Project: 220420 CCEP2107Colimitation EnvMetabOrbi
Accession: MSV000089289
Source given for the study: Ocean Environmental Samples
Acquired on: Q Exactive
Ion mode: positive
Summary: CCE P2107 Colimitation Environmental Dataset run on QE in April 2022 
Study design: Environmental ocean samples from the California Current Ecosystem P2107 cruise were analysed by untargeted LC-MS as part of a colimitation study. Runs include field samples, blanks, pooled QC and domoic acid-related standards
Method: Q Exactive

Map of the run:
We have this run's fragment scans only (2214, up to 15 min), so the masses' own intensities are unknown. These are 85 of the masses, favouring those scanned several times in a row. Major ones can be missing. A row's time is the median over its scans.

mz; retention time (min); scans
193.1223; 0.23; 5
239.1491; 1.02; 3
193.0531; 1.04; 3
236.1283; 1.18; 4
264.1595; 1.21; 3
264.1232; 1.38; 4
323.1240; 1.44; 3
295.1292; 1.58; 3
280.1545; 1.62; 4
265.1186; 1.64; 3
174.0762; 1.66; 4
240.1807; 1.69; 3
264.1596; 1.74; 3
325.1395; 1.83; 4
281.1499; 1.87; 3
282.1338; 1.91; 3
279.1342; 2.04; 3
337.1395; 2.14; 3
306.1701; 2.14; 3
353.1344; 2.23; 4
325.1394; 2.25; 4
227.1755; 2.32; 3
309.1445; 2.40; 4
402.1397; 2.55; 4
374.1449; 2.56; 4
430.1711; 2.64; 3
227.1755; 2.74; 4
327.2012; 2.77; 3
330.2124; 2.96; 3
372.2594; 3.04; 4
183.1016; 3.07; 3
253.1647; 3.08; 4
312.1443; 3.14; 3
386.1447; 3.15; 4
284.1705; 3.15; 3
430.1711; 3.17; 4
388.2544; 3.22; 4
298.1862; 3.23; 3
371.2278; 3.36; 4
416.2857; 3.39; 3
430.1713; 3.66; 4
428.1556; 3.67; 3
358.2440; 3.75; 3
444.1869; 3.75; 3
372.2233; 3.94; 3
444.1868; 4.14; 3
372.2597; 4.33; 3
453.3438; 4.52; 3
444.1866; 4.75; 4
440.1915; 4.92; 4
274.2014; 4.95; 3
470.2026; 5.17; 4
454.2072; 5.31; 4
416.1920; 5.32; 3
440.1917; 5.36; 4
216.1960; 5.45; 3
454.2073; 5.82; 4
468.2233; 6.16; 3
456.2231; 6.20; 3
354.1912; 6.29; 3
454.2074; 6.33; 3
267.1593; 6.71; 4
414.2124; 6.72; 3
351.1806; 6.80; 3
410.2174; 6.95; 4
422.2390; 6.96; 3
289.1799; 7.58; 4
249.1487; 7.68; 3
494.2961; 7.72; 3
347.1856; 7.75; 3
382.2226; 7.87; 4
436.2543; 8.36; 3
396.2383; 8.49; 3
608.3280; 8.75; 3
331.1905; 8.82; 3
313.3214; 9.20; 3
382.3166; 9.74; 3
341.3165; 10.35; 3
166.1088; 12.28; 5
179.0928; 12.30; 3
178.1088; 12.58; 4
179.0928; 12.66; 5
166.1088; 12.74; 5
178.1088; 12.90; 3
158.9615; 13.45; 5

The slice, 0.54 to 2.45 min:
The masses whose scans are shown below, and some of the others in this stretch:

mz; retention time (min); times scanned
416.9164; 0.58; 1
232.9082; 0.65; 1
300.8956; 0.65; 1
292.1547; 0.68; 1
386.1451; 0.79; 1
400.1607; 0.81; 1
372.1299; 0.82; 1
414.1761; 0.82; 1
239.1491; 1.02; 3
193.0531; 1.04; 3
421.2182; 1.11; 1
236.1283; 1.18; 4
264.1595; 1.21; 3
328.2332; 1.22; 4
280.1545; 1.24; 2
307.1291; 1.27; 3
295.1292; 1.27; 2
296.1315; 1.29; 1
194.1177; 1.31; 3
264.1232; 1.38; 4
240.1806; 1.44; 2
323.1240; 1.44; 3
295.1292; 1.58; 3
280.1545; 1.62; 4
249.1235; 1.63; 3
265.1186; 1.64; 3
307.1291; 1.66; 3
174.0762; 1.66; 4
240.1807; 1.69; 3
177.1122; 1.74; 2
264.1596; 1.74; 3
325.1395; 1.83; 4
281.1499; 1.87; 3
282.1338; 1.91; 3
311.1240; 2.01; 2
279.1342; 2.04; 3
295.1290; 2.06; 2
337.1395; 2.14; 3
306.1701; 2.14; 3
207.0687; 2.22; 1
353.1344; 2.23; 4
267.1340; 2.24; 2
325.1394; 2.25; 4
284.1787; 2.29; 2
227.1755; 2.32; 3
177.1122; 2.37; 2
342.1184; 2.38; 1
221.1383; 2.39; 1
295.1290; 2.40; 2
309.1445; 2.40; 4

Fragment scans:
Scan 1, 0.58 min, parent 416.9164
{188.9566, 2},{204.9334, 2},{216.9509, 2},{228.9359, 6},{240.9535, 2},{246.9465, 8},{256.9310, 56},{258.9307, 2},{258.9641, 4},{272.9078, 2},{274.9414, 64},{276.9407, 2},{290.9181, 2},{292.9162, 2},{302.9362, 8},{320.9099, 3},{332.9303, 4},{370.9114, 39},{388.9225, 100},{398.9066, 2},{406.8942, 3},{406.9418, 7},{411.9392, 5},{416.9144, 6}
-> Likely inorganic or metal-containing ion. (p = 0.80)

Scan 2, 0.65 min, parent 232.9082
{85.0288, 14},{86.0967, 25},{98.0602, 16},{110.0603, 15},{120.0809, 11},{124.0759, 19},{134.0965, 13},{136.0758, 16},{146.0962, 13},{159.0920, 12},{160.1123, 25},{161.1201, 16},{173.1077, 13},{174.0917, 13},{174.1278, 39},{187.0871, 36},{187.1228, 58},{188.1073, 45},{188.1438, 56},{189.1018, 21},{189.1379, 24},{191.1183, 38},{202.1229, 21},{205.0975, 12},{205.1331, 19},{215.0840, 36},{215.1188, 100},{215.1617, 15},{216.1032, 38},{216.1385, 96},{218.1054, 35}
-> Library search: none. No formula scored well.

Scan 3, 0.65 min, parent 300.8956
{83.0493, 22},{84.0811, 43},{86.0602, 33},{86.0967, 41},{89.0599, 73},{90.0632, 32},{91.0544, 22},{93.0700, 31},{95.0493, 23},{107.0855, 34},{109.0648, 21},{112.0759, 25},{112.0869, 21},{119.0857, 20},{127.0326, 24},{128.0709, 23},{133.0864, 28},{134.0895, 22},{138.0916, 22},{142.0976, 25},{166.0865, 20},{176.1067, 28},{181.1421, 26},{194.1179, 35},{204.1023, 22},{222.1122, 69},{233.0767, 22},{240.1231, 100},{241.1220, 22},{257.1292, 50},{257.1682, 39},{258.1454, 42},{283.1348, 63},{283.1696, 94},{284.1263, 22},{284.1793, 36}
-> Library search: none. No formula scored well. Small ions: 93.0700 C7H9+, 89.0599 C4H9O2+, 86.0967 C5H12N+, 86.0602 C4H8NO+, 84.0811 C5H10N+. Possible markers: 89.0599 (polyethylene glycol unit), 86.0967 (leucine or isoleucine immonium), 84.0811 (lysine or pipecolate immonium).

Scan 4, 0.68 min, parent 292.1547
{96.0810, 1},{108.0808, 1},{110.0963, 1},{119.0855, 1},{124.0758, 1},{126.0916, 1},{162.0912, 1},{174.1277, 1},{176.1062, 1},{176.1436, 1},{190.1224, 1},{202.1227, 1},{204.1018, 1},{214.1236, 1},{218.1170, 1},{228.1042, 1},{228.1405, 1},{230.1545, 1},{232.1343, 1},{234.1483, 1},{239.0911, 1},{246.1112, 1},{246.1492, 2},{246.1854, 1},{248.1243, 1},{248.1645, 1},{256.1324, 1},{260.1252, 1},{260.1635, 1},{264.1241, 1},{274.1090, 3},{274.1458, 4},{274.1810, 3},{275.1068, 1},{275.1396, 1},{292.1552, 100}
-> Peaks explained: 246.1492 C15H20NO2+, 232.1343 C14H18NO2+. The ion is C16H22NO4+.

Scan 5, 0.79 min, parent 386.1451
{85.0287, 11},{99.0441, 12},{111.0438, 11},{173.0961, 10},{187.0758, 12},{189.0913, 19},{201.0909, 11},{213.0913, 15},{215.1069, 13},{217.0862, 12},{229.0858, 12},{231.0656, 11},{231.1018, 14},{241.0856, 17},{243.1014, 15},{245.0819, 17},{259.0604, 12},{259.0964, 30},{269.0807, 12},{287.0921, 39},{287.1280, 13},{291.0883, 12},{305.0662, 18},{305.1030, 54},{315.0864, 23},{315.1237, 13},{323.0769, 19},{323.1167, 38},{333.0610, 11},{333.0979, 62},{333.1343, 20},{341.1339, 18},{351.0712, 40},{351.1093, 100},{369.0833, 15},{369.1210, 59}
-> Likely formula C17H20O9 ([M+NH4]+, ion C17H24NO9+). (p = 0.95)

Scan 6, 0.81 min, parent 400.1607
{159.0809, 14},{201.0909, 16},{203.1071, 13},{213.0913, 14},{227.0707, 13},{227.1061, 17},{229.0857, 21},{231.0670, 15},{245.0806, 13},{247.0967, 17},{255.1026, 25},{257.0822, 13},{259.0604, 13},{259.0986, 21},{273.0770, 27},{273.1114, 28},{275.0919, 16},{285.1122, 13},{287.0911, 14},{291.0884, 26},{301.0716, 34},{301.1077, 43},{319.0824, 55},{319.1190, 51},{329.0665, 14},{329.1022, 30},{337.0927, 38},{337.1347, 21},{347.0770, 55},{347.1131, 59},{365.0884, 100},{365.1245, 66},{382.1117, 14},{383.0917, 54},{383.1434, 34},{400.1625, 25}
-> Likely formula C18H22O9 ([M+NH4]+, ion C18H26NO9+). (p = 0.94)

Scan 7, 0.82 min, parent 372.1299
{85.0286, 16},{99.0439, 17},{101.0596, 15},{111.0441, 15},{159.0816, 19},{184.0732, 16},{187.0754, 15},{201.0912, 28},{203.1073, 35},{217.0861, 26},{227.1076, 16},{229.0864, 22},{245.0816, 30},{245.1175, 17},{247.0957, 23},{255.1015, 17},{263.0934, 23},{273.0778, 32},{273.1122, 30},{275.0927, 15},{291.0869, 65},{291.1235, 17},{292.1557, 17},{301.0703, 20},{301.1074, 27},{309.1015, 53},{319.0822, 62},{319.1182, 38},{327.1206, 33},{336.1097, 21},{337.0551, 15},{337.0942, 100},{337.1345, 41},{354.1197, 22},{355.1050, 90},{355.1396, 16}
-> The ion is C16H22NO9+.

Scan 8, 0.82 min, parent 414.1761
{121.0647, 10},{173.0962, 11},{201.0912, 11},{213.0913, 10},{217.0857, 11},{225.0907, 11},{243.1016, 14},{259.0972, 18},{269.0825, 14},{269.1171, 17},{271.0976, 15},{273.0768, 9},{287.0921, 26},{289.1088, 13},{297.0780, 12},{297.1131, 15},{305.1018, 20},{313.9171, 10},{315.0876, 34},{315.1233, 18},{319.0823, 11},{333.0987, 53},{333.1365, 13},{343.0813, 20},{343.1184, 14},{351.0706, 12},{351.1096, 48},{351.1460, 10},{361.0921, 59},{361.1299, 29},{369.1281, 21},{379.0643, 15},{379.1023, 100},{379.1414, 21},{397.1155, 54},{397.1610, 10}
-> Likely formula C19H24O9 ([M+NH4]+, ion C19H28NO9+).

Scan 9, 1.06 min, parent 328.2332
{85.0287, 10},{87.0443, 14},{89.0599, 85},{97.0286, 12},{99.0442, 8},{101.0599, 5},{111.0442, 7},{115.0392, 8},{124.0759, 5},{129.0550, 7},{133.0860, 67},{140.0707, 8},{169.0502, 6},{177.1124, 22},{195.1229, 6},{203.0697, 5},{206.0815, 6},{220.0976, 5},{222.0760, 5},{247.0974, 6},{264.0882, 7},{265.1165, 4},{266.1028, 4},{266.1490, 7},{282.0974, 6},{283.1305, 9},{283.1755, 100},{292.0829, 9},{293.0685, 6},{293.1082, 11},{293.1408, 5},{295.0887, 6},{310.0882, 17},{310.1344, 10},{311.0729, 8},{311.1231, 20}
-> Tentatively CCOCCOCCOCCOCCOCCOCCO (C14H30O7, [M+NH4]+). A better scan would help confirm this. (p = 0.57).
Ranked candidates for C14H30O7 [M+NH4]+:
  CCOCCOCCOCCOCCOCCOCCO 0.57
  other 0.43

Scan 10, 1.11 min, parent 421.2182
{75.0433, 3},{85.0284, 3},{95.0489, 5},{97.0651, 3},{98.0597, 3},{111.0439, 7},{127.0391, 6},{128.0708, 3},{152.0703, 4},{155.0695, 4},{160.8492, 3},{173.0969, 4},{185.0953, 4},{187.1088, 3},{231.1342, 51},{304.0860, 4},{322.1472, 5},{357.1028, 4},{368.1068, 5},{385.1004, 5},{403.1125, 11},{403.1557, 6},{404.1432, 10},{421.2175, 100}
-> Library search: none. No formula scored well. Small ions: 128.0708 C6H10NO2+, 127.0391 C6H7O3+, 111.0439 C6H7O2+, 97.0651 C6H9O+, 95.0489 C6H7O+.

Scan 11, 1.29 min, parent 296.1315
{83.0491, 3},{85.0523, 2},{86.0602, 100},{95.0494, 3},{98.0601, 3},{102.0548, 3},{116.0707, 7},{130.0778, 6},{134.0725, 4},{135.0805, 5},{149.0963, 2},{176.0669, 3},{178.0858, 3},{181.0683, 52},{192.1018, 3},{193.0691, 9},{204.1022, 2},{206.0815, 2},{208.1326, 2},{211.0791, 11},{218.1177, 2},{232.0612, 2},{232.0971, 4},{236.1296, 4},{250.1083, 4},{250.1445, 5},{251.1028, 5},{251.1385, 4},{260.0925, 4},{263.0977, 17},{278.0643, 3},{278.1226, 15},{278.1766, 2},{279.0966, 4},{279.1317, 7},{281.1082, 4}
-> Assigned product ions: 211.0791 C11H15O2S+, 193.0691 C11H13OS+, 181.0683 C10H13OS+, 86.0602 C4H8NO+. Likely formula C15H21NO3S ([M+H]+, ion C15H22NO3S+). (p = 0.81)

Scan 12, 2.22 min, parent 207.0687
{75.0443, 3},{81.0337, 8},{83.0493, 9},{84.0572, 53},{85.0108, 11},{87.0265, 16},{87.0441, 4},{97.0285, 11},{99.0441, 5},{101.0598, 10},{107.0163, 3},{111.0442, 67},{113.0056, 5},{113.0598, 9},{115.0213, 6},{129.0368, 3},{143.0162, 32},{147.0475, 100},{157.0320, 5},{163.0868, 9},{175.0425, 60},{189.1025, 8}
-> Fragment formulas: 147.0475 C6H11O2S+, 111.0442 C6H7O2+. Likely formula C8H14O4S ([M+H]+, ion C8H15O4S+). (p = 0.89)

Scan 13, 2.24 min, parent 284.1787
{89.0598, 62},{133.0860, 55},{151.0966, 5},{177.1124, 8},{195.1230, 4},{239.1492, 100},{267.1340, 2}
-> Tentatively Hexaethylene glycol, OCCOCCOCCOCCOCCOCCO (C12H26O7, [M+H]+). The selected precursor is its M+1 isotope peak. (p = 0.57)

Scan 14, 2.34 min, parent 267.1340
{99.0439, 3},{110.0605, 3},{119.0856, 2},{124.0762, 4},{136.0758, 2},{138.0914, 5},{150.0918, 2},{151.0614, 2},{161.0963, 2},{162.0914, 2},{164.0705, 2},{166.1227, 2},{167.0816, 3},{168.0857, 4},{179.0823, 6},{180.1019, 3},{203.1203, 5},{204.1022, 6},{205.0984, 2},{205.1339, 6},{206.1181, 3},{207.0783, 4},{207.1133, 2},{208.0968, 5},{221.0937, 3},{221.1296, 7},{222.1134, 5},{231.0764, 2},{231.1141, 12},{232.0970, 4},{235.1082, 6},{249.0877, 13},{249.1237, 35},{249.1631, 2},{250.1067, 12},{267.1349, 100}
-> Likely formula C13H18N2O4 ([M+H]+, ion C13H19N2O4+). (p = 0.74)

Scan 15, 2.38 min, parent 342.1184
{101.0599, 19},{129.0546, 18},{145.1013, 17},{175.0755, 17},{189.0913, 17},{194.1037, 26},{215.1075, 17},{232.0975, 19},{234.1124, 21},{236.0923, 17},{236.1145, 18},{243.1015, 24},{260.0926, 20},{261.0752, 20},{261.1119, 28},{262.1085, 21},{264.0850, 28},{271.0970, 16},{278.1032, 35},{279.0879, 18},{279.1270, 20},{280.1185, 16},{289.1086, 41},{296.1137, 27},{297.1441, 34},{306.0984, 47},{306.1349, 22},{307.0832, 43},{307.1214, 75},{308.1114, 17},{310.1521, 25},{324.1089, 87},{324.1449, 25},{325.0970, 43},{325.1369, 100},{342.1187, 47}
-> Likely formula C15H19NO8 ([M+H]+, ion C15H20NO8+). (p = 0.86)

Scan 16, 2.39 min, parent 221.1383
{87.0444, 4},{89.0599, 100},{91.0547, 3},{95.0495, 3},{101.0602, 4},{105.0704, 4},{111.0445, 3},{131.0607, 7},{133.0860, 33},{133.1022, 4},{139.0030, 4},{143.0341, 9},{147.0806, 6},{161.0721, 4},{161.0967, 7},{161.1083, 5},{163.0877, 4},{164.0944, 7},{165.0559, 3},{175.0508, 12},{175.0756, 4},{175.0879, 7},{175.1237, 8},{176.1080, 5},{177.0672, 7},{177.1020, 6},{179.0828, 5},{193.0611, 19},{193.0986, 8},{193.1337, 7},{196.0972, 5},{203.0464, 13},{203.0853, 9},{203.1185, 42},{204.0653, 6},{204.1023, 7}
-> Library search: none. No formula scored well. Small ions: 133.0860 C6H13O3+, 131.0607 C8H7N2+, 89.0599 C4H9O2+. Possible markers: 133.0860 (polyethylene glycol unit), 89.0599 (polyethylene glycol unit).

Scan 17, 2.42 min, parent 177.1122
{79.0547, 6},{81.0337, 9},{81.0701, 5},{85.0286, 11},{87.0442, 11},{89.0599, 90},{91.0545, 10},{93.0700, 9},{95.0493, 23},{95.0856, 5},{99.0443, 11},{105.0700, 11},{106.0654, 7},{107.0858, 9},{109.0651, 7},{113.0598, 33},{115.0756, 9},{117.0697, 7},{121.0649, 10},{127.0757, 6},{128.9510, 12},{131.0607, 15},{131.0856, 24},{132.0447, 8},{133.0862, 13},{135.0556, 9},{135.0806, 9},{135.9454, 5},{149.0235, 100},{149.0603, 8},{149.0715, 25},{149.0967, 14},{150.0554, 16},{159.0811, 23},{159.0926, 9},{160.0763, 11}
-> Assigned ions: 133.0862 C6H13O3+, 113.0598 C6H9O2+, 95.0493 C6H7O+, 89.0599 C4H9O2+. The ion is C8H17O4+.

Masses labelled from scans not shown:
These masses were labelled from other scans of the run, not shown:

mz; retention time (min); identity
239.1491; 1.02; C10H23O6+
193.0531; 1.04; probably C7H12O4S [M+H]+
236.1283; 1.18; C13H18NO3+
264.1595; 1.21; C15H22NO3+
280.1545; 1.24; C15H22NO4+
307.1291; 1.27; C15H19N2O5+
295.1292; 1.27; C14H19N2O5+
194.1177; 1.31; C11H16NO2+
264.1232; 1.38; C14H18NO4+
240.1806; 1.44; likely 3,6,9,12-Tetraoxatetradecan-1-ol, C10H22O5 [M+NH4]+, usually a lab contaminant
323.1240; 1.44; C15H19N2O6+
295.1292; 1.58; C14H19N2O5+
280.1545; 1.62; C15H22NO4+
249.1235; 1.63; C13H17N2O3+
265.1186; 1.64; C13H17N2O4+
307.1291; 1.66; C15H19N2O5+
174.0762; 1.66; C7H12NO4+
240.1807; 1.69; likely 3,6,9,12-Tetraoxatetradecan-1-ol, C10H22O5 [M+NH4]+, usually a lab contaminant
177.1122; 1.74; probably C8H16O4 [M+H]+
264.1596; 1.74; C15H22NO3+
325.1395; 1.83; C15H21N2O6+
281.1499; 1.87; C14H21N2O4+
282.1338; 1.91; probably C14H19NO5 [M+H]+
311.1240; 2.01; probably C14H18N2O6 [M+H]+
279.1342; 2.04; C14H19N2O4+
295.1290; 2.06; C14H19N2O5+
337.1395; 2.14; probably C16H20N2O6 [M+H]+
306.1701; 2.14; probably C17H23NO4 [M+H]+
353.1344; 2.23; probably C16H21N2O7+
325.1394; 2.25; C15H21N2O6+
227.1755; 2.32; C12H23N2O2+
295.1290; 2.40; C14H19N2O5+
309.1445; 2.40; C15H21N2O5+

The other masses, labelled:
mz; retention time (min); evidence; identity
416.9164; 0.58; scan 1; probably an inorganic or metal-containing ion
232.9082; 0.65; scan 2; unlabelled
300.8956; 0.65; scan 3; unlabelled
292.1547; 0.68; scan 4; probably C16H22NO4+
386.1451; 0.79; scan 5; probably C17H20O9 [M+NH4]+
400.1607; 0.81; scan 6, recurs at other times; probably C18H22O9 [M+NH4]+ (perhaps background, or a peak's tail)
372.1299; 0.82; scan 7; probably C16H22NO9+
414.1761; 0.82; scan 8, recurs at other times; probably C19H24O9 [M+NH4]+ (perhaps background, or a peak's tail)
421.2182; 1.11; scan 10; unlabelled
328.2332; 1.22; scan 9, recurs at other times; tentatively CCOCCOCCOCCOCCOCCOCCO, C14H30O7 [M+NH4]+, usually a lab contaminant (perhaps background, or a peak's tail)
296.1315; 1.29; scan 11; probably C15H21NO3S [M+H]+
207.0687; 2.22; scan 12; probably C8H14O4S [M+H]+
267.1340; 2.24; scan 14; probably C13H18N2O4 [M+H]+
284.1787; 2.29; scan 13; perhaps an isotope peak of C12H27O7+
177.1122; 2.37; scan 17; probably C8H17O4+
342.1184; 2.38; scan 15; probably C15H19NO8 [M+H]+
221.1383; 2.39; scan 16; unlabelled